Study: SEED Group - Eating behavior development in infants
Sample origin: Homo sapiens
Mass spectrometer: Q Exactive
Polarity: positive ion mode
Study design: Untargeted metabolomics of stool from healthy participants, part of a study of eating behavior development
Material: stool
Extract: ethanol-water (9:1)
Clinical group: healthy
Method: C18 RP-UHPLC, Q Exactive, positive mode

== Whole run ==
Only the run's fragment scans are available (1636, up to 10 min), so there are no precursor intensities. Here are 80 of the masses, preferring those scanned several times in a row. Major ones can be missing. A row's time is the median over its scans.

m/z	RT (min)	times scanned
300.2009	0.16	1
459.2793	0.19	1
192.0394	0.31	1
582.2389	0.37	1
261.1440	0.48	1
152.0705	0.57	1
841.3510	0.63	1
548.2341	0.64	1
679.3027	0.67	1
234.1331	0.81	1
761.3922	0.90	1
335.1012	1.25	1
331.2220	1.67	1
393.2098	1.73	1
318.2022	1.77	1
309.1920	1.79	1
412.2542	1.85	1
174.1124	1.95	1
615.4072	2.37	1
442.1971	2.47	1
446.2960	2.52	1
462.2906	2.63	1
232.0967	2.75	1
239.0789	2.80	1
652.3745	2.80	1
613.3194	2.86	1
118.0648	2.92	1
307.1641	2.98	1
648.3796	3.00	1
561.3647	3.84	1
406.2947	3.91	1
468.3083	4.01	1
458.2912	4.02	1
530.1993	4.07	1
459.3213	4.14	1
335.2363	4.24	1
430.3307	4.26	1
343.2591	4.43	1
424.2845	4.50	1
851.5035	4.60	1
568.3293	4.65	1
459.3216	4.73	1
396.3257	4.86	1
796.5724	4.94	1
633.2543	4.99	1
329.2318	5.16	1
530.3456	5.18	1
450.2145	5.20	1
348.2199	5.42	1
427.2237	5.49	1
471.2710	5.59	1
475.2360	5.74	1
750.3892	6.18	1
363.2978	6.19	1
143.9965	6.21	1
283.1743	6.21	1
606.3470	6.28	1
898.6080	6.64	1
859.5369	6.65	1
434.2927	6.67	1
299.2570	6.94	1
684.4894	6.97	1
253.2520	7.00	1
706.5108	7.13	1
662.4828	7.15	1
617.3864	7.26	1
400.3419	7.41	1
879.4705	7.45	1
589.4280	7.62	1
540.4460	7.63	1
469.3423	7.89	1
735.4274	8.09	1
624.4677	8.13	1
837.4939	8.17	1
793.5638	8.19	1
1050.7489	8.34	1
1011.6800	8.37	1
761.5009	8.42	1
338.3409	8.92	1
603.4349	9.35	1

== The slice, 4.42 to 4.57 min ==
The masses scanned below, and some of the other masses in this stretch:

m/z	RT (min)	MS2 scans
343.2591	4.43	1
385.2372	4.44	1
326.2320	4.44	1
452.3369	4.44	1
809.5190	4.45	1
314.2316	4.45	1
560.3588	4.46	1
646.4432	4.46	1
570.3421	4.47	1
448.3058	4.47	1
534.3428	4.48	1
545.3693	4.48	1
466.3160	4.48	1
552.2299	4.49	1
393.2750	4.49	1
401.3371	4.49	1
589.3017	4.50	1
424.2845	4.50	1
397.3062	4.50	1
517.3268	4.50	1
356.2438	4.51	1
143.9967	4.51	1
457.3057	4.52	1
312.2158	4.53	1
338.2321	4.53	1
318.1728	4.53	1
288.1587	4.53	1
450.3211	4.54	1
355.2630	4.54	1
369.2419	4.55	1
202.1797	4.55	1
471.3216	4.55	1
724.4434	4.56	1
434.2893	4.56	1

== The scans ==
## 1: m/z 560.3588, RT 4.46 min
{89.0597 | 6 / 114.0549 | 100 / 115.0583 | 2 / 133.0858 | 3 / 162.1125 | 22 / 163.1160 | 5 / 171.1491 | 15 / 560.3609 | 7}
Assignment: Tentative formulas, best first: C33H46N5O3+ 0.51. Top candidate: [M+H]+ of C33H45N5O3. If C33H46N5O3+: assigned ions: 171.1491 C9H19N2O+, 162.1125 C7H16NO3+, 114.0549 C5H8NO2+.

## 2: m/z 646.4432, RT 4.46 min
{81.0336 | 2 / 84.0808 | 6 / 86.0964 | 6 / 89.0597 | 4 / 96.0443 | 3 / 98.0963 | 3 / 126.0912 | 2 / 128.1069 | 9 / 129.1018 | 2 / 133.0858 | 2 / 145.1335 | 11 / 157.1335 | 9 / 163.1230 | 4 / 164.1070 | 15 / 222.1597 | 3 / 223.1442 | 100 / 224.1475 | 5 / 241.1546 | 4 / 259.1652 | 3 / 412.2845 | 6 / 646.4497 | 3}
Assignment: By mass alone: 164.1070 C10H14NO+, 157.1335 C8H17N2O+, 145.1335 C7H17N2O+, 128.1069 C7H14NO+, 86.0964 C5H12N+, 84.0808 C5H10N+. Tentative formulas, best first: C36H60N3O7+ 0.10.

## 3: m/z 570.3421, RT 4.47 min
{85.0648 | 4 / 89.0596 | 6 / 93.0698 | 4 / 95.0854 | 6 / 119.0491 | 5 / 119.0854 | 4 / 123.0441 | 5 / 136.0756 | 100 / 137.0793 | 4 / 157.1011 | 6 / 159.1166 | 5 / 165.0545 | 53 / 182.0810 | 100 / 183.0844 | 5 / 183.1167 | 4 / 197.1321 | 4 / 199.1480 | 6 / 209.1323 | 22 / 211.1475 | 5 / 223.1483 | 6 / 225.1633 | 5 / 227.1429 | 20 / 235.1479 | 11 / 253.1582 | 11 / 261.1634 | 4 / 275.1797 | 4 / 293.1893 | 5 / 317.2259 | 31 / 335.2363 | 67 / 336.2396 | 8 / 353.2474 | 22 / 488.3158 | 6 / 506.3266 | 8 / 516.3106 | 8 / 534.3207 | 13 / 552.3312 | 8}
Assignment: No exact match. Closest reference: Tyr-aMCA, CC(CCC(=O)NC(Cc1ccc(O)cc1)C(=O)O)C1CCC2C3C(O)C(O)C4CC(O)CCC4(C)C3CCC12C ([M+H]+ 572.3582), shifted by -2.0157 (-H2). Ion C33H48NO7+, neutral C33H47NO7. Most simply two fewer hydrogens (one more ring or double bond), position undetermined. Treat the relationship as a lead only.
Peaks:
  534.3207 C33H44NO5+ (2 H2O lost)
  516.3106 C33H42NO4+ (3 H2O lost)
  488.3158 C32H42NO3+
  353.2474 C24H33O2+
  335.2363 C24H31O+
  317.2259 C24H29+
  253.1582 C18H21O+
  235.1479 C18H19+
  227.1429 C16H19O+
  225.1633 C17H21+
  223.1483 C17H19+
  211.1475 C16H19+
  209.1323 C16H17+
  199.1480 C15H19+
  197.1321 C15H17+
  183.1167 C14H15+
  182.0810 C9H12NO3+
  165.0545 C9H9O3+
  159.1166 C12H15+
  157.1011 C12H13+
  136.0756 C8H10NO+
  123.0441 C7H7O2+
  119.0854 C9H11+
  119.0491 C8H7O+

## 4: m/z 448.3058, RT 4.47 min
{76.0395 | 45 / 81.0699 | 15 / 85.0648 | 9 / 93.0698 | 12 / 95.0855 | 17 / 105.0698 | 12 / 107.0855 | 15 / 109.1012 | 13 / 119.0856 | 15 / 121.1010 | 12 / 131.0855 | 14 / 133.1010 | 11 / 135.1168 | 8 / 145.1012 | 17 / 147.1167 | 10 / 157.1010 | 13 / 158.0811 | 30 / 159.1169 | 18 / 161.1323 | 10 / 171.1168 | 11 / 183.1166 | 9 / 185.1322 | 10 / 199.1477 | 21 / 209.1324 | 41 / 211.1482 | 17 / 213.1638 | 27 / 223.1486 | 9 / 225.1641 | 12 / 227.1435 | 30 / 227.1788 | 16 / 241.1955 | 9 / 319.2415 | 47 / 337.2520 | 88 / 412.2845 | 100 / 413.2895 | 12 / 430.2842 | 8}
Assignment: [M+H-H2O]+, C26H43NO6, CC(CCC(=O)NCC(=O)O)C1CCC2C3C(O)CC4CC(O)CCC4(C)C3CC(O)C12C, glycocholic acid [level 2].
Peaks:
  412.2845 C26H38NO3+ (2 H2O lost)
  337.2520 C24H33O+
  319.2415 C24H31+
  241.1955 C18H25+
  227.1788 C17H23+
  227.1435 C16H19O+
  225.1641 C17H21+
  223.1486 C17H19+
  213.1638 C16H21+
  211.1482 C16H19+
  209.1324 C16H17+
  199.1477 C15H19+
  185.1322 C14H17+
  183.1166 C14H15+
  171.1168 C13H15+
  161.1323 C12H17+
  159.1169 C12H15+
  158.0811 C7H12NO3+ (piece *C(C)CCC(=O)NCC(=O)O)
  157.1010 C12H13+
  147.1167 C11H15+
  145.1012 C11H13+
  135.1168 C10H15+
  131.0855 C10H11+
  121.1010 C9H13+
  119.0856 C9H11+
  109.1012 C8H13+
  107.0855 C8H11+
  105.0698 C8H9+
  95.0855 C7H11+
  93.0698 C7H9+
  85.0648 C5H9O+
  81.0699 C6H9+
  76.0395 C2H6NO2+

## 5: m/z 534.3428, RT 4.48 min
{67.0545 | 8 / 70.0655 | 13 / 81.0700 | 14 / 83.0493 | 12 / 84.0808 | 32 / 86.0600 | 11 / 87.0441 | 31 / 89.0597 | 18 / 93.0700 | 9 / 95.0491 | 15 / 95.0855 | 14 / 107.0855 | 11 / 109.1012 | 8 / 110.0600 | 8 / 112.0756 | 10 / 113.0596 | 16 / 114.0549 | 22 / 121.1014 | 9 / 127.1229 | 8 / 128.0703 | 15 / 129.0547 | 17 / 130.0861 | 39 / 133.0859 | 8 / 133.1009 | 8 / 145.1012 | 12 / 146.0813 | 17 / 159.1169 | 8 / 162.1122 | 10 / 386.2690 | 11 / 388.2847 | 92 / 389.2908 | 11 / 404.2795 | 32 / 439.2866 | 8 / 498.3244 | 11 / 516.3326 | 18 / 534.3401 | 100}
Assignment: Ion formula probably C30H48NO7+. (p = 0.69).
Peaks:
  534.3401 C30H48NO7+ (precursor)
  516.3326 C30H46NO6+ (H2O lost)
  404.2795 C24H38NO4+ (C6H10O3 lost)
  388.2847 C24H38NO3+ (C6H10O4 lost)
  386.2690 C24H36NO3+ (C6H12O4 lost)
  162.1122 C7H16NO3+
  159.1169 C12H15+
  146.0813 C6H12NO3+
  145.1012 C11H13+
  130.0861 C6H12NO2+
  129.0547 C6H9O3+
  128.0703 C6H10NO2+
  121.1014 C9H13+
  114.0549 C5H8NO2+
  113.0596 C6H9O2+
  112.0756 C6H10NO+
  110.0600 C6H8NO+
  109.1012 C8H13+
  107.0855 C8H11+
  95.0855 C7H11+
  95.0491 C6H7O+
  93.0700 C7H9+
  87.0441 C4H7O2+
  86.0600 C4H8NO+
  84.0808 C5H10N+
  83.0493 C5H7O+
  81.0700 C6H9+
  70.0655 C4H8N+
  67.0545 C5H7+

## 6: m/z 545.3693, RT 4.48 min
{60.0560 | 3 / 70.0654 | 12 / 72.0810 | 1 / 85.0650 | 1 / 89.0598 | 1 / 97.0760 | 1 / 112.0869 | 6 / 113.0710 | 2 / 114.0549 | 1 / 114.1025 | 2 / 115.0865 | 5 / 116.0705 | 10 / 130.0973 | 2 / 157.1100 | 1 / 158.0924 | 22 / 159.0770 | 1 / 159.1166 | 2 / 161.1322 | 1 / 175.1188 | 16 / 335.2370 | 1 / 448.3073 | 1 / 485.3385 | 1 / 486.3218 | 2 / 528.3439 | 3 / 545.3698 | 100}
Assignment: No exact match. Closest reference: Arg-C15:0, CCCCCCCCCCCCCCC(=O)NC(CCCNC(=N)N)C(=O)O ([M+H]+ 399.3330), shifted by +146.0368 (+C9H6O2). Likely C30H48N4O5, observed as [M+H]+. Treat the relationship as a lead only.
Peaks:
  545.3698 C30H49N4O5+ (precursor)
  528.3439 C30H46N3O5+ (NH3 lost)
  486.3218 C29H44NO5+ (CH5N3 lost)
  485.3385 C29H45N2O4+ (CH4N2O lost)
  175.1188 C6H15N4O2+
  159.0770 C6H11N2O3+
  158.0924 C6H12N3O2+
  130.0973 C5H12N3O+
  116.0705 C5H10NO2+
  115.0865 C5H11N2O+
  114.1025 C5H12N3+
  113.0710 C5H9N2O+
  112.0869 C5H10N3+
  97.0760 C5H9N2+
  72.0810 C4H10N+
  70.0654 C4H8N+

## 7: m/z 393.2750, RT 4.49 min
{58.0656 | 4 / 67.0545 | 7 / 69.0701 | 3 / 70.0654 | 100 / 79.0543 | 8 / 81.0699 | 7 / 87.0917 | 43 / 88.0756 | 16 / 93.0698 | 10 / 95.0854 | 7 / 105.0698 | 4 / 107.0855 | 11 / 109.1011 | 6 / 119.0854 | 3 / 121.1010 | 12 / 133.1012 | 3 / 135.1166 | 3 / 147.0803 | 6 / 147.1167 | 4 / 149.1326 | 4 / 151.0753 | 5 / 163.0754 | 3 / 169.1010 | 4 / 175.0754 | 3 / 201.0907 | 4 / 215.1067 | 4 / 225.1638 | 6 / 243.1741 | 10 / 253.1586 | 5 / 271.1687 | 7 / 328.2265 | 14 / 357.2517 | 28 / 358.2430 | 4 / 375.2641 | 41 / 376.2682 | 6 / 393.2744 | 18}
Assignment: C22H37N2O4+; most likely C22H36N2O4 as [M+H]+. No structure assigned. (p = 0.85).
Peaks:
  393.2744 C22H37N2O4+ (precursor)
  375.2641 C22H35N2O3+ (H2O lost)
  328.2265 C21H30NO2+
  243.1741 C17H23O+ (C5H14N2O3 lost)
  151.0753 C9H11O2+
  147.0803 C10H11O+
  121.1010 C9H13+
  109.1011 C8H13+
  107.0855 C8H11+
  95.0854 C7H11+
  93.0698 C7H9+
  88.0756 C4H10NO+
  87.0917 C4H11N2+
  81.0699 C6H9+
  79.0543 C6H7+
  70.0654 C4H8N+
  67.0545 C5H7+
  58.0656 C3H8N+

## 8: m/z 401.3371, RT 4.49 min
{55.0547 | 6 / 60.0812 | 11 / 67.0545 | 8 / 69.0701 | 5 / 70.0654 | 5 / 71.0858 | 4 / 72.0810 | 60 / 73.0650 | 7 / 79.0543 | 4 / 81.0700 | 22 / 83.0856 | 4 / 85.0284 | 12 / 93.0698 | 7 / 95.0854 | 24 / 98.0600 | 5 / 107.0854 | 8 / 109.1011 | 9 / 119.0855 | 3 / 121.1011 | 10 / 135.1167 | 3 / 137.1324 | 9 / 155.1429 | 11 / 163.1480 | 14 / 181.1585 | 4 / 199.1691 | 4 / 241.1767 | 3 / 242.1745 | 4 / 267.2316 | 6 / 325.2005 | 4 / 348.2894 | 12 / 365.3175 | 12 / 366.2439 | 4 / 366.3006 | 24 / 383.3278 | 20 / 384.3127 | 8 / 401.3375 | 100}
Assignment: Ion formula probably C22H45N2O4+. (p = 0.89).
Peaks:
  401.3375 C22H45N2O4+ (precursor)
  383.3278 C22H43N2O3+ (H2O lost)
  366.3006 C22H40NO3+ (H2O + NH3 lost)
  365.3175 C22H41N2O2+ (2 H2O lost)
  348.2894 C22H38NO2+ (2 H2O + NH3 lost)
  267.2316 C17H31O2+ (C5H14N2O2 lost)
  242.1745 C13H24NO3+ (C9H21NO lost)
  199.1691 C12H23O2+
  181.1585 C12H21O+
  163.1480 C12H19+
  155.1429 C10H19O+
  137.1324 C10H17+
  135.1167 C10H15+
  121.1011 C9H13+
  119.0855 C9H11+
  109.1011 C8H13+
  107.0854 C8H11+
  98.0600 C5H8NO+
  95.0854 C7H11+
  93.0698 C7H9+
  85.0284 C4H5O2+
  83.0856 C6H11+
  81.0700 C6H9+
  79.0543 C6H7+
  73.0650 C4H9O+
  72.0810 C4H10N+
  71.0858 C5H11+
  70.0654 C4H8N+
  69.0701 C5H9+
  67.0545 C5H7+
  60.0812 C3H10N+
  55.0547 C4H7+

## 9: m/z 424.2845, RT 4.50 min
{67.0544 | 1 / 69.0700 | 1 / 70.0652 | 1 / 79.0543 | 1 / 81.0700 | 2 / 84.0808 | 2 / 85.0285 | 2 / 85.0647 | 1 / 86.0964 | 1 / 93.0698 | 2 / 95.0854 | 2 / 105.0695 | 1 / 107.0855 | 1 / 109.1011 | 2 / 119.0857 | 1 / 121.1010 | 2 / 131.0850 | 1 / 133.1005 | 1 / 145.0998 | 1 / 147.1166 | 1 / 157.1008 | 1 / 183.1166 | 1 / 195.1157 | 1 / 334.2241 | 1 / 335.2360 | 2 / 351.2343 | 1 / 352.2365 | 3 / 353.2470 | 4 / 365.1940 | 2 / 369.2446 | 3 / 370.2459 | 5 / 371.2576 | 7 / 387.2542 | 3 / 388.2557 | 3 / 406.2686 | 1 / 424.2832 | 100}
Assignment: Ion formula probably C27H38NO3+. This scan alone may not settle the call. (p = 0.77).
Peaks:
  424.2832 C27H38NO3+ (precursor)
  387.2542 C27H33NO+•
  371.2576 C24H35O3+ (C3H3N lost)
  369.2446 C27H31N+•
  353.2470 C24H33O2+ (C3H5NO lost)
  335.2360 C24H31O+ (C3H7NO2 lost)
  183.1166 C14H15+
  157.1008 C12H13+
  147.1166 C11H15+
  131.0850 C10H11+
  121.1010 C9H13+
  119.0857 C9H11+
  109.1011 C8H13+
  107.0855 C8H11+
  105.0695 C8H9+
  95.0854 C7H11+
  93.0698 C7H9+
  86.0964 C5H12N+
  85.0647 C5H9O+
  85.0285 C4H5O2+
  84.0808 C5H10N+
  81.0700 C6H9+
  79.0543 C6H7+
  70.0652 C4H8N+
  69.0700 C5H9+
  67.0544 C5H7+
Possible structures for C27H37NO3 [M+H]+ (probability):
  CC1c2ccc3c(c2C2(O)CC4CCC1N2C4)CC1C3CC(O)C2CC(O)CCC21C: 0.10
  something else: 0.90

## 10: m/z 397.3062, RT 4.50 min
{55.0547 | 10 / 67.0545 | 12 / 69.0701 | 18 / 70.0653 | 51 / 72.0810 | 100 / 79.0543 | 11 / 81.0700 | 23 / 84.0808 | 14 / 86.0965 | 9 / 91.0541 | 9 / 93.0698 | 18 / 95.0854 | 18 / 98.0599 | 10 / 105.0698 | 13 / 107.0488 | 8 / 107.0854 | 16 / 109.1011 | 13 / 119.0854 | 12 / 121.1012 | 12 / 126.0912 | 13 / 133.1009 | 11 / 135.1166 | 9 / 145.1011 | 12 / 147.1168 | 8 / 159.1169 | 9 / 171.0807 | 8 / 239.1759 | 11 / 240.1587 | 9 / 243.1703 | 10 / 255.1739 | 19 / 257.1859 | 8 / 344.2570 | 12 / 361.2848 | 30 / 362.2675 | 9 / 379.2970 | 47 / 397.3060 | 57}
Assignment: C22H41N2O4+; most likely C22H40N2O4 as [M+H]+. No structure assigned. (p = 0.80).
Peaks:
  397.3060 C22H41N2O4+ (precursor)
  362.2675 C22H36NO3+ (H2O + NH3 lost)
  361.2848 C22H37N2O2+ (2 H2O lost)
  344.2570 C22H34NO2+ (2 H2O + NH3 lost)
  257.1859 C13H25N2O3+ (C9H16O lost)
  243.1703 C12H23N2O3+ (C10H18O lost)
  240.1587 C13H22NO3+ (C9H19NO lost)
  239.1759 C13H23N2O2+ (C9H18O2 lost)
  171.0807 C12H11O+
  159.1169 C12H15+
  147.1168 C11H15+
  145.1011 C11H13+
  135.1166 C10H15+
  126.0912 C7H12NO+
  121.1012 C9H13+
  119.0854 C9H11+
  109.1011 C8H13+
  107.0854 C8H11+
  107.0488 C7H7O+
  105.0698 C8H9+
  98.0599 C5H8NO+
  95.0854 C7H11+
  93.0698 C7H9+
  91.0541 C7H7+
  86.0965 C5H12N+
  84.0808 C5H10N+
  81.0700 C6H9+
  79.0543 C6H7+
  72.0810 C4H10N+
  70.0653 C4H8N+
  69.0701 C5H9+
  67.0545 C5H7+
  55.0547 C4H7+

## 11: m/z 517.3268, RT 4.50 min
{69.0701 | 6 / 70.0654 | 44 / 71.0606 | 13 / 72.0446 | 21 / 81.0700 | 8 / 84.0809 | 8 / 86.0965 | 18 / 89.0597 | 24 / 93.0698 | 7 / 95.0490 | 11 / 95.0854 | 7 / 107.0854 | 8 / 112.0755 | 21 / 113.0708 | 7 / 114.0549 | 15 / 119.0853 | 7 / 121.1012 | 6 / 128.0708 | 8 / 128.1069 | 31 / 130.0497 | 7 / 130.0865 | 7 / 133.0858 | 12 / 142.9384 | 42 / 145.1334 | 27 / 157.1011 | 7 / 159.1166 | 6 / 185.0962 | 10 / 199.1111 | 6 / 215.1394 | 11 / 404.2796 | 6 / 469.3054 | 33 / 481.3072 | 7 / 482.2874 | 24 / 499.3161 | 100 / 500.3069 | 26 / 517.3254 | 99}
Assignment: Ion formula probably C29H45N2O6+. (p = 0.83).
Peaks:
  517.3254 C29H45N2O6+ (precursor)
  499.3161 C29H43N2O5+ (H2O lost)
  481.3072 C29H41N2O4+ (2 H2O lost)
  469.3054 C28H41N2O4+ (CH4O2 lost)
  404.2796 C24H38NO4+ (C5H7NO2 lost)
  215.1394 C10H19N2O3+
  199.1111 C14H15O+
  185.0962 C13H13O+
  159.1166 C12H15+
  157.1011 C12H13+
  145.1334 C7H17N2O+
  130.0865 C6H12NO2+
  130.0497 C5H8NO3+
  128.1069 C7H14NO+
  128.0708 C6H10NO2+
  121.1012 C9H13+
  119.0853 C9H11+
  114.0549 C5H8NO2+
  113.0708 C5H9N2O+
  112.0755 C6H10NO+
  107.0854 C8H11+
  95.0854 C7H11+
  95.0490 C6H7O+
  93.0698 C7H9+
  86.0965 C5H12N+
  84.0809 C5H10N+
  81.0700 C6H9+
  72.0446 C3H6NO+
  71.0606 C3H7N2+
  70.0654 C4H8N+
  69.0701 C5H9+

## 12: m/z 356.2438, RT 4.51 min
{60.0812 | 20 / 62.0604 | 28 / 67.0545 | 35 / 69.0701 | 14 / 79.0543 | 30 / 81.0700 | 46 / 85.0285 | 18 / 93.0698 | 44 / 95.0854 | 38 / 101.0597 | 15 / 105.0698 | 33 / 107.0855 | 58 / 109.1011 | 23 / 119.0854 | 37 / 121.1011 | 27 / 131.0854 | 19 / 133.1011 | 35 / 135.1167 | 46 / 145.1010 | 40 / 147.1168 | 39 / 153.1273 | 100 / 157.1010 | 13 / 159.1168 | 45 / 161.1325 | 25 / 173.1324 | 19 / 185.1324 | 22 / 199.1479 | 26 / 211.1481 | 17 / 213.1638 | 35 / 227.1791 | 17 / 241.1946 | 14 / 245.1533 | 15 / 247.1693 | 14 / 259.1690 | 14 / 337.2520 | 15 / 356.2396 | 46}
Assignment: C19H34NO5+; most likely C19H33NO5 as [M+H]+. No structure assigned. This scan alone may not settle the call. (p = 0.73).
Peaks:
  356.2396 C19H34NO5+ (precursor)
  259.1690 C17H23O2+
  247.1693 C16H23O2+
  245.1533 C16H21O2+
  241.1946 C18H25+
  227.1791 C17H23+
  213.1638 C16H21+
  211.1481 C16H19+
  185.1324 C14H17+
  173.1324 C13H17+
  161.1325 C12H17+ (C7H17NO5 lost)
  159.1168 C12H15+
  157.1010 C12H13+
  153.1273 C10H17O+
  147.1168 C11H15+
  145.1010 C11H13+
  135.1167 C10H15+
  131.0854 C10H11+
  121.1011 C9H13+
  119.0854 C9H11+
  109.1011 C8H13+
  107.0855 C8H11+
  105.0698 C8H9+
  101.0597 C5H9O2+
  95.0854 C7H11+
  93.0698 C7H9+
  85.0285 C4H5O2+
  81.0700 C6H9+
  79.0543 C6H7+
  69.0701 C5H9+
  67.0545 C5H7+
  62.0604 C2H8NO+
  60.0812 C3H10N+

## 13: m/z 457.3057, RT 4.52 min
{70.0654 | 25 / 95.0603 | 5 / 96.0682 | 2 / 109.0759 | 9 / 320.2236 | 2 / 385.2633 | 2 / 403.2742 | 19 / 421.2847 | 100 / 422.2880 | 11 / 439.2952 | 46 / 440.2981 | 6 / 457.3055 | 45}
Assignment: C27H41N2O4+; most likely C27H40N2O4 as [M+H]+. No structure assigned. (p = 0.73).
Peaks:
  457.3055 C27H41N2O4+ (precursor)
  439.2952 C27H39N2O3+ (H2O lost)
  421.2847 C27H37N2O2+ (2 H2O lost)
  403.2742 C27H35N2O+ (3 H2O lost)
  109.0759 C6H9N2+
  95.0603 C5H7N2+
  70.0654 C4H8N+

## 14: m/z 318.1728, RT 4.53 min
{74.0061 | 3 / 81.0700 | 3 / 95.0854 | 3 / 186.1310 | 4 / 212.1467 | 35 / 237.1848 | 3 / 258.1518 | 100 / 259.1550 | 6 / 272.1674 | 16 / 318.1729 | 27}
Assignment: C15H28NO4S+; most likely C15H27NO4S as [M+H]+. No structure assigned. (p = 0.81). Likely class: Carboxylic acids and derivatives.
Peaks:
  318.1729 C15H28NO4S+ (precursor)
  272.1674 C14H26NO2S+ (CH2O2 lost)
  258.1518 C13H24NO2S+ (C2H4O2 lost)
  212.1467 C12H22NS+ (C3H6O4 lost)

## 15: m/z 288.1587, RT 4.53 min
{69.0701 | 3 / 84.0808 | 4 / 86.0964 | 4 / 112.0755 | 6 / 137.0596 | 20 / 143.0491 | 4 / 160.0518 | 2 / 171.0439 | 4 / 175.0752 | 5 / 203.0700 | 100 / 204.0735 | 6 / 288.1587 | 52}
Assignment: Ion formula C17H22NO3+; adduct and structure open. (p = 1.00).
Peaks:
  288.1587 C17H22NO3+ (precursor)
  203.0700 C12H11O3+ (C5H11N lost)
  175.0752 C11H11O2+ (C6H11NO lost)
  171.0439 C11H7O2+ (C6H15NO lost)
  137.0596 C8H9O2+ (C9H13NO lost)
  112.0755 C6H10NO+ (C11H12O2 lost)

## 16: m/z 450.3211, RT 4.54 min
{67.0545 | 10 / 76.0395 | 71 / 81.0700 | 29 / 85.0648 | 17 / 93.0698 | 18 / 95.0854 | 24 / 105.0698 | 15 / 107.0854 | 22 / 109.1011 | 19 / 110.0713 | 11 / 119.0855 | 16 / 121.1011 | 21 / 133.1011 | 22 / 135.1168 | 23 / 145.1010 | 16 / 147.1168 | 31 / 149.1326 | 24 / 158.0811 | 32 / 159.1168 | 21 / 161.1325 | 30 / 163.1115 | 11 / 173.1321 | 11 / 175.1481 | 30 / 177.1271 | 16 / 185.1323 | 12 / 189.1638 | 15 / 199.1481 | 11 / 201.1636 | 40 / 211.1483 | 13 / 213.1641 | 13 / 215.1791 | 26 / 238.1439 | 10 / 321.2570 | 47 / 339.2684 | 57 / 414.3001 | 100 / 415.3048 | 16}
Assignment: C26H43NO5, seen as [M+H]+. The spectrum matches Glycoursodeoxycholic acid, CC(CCC(=O)NCC(=O)O)C1CCC2C3C(O)CC4CC(O)CCC4(C)C3CCC12C (MSI level 2). Alternative with the same formula: glycodeoxycholic acid (CC(CCC(=O)NCC(=O)O)C1CCC2C3CCC4CC(O)CCC4(C)C3CC(O)C12C).
Peaks:
  414.3001 C26H40NO3+ (2 H2O lost)
  339.2684 C24H35O+
  321.2570 C24H33+
  238.1439 C13H20NO3+
  215.1791 C16H23+
  213.1641 C16H21+
  211.1483 C16H19+
  201.1636 C15H21+
  199.1481 C15H19+
  189.1638 C14H21+
  185.1323 C14H17+
  177.1271 C12H17O+
  175.1481 C13H19+
  173.1321 C13H17+
  163.1115 C11H15O+
  161.1325 C12H17+
  159.1168 C12H15+
  158.0811 C7H12NO3+
  149.1326 C11H17+
  147.1168 C11H15+
  145.1010 C11H13+
  135.1168 C10H15+
  121.1011 C9H13+
  119.0855 C9H11+
  109.1011 C8H13+
  107.0854 C8H11+
  105.0698 C8H9+
  95.0854 C7H11+
  93.0698 C7H9+
  85.0648 C5H9O+
  81.0700 C6H9+
  76.0395 C2H6NO2+

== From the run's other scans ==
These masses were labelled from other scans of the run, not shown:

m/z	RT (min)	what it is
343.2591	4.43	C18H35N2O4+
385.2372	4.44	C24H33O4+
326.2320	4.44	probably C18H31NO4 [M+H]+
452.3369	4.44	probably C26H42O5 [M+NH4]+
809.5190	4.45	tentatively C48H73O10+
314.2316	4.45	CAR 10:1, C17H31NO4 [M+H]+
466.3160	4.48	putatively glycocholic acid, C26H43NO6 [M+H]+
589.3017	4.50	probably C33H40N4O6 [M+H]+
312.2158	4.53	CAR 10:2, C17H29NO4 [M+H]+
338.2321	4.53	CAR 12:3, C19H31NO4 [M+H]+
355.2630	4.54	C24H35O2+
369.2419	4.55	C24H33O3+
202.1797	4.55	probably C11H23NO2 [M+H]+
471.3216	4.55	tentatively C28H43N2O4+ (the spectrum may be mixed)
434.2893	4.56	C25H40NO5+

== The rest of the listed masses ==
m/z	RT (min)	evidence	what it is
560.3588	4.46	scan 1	no label
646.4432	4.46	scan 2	no label
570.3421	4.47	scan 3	probably C33H47NO7 [M+H]+
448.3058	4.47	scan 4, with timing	probably [M+H-H2O]+ of the molecule that gives 466.3160 (putatively glycocholic acid)
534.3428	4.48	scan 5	tentatively C30H48NO7+
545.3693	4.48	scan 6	probably C30H48N4O5 [M+H]+
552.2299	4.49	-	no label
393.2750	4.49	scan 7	probably C22H36N2O4 [M+H]+
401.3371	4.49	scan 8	tentatively C22H45N2O4+
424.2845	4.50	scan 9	tentatively C27H38NO3+
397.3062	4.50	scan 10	probably C22H40N2O4 [M+H]+
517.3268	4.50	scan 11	tentatively C29H45N2O6+
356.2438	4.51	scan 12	probably C19H33NO5 [M+H]+
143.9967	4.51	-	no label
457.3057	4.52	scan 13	probably C27H40N2O4 [M+H]+
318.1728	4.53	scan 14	probably C15H27NO4S [M+H]+
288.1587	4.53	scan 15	C17H22NO3+
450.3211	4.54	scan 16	putatively Glycoursodeoxycholic acid or an isomer, C26H43NO5 [M+H]+
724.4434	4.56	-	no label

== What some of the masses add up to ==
- At 4.48 min, 2 masses probably come from one molecule, putatively glycocholic acid (C26H43NO6): 466.3160 [M+H]+ and 448.3058 [M+H-H2O]+.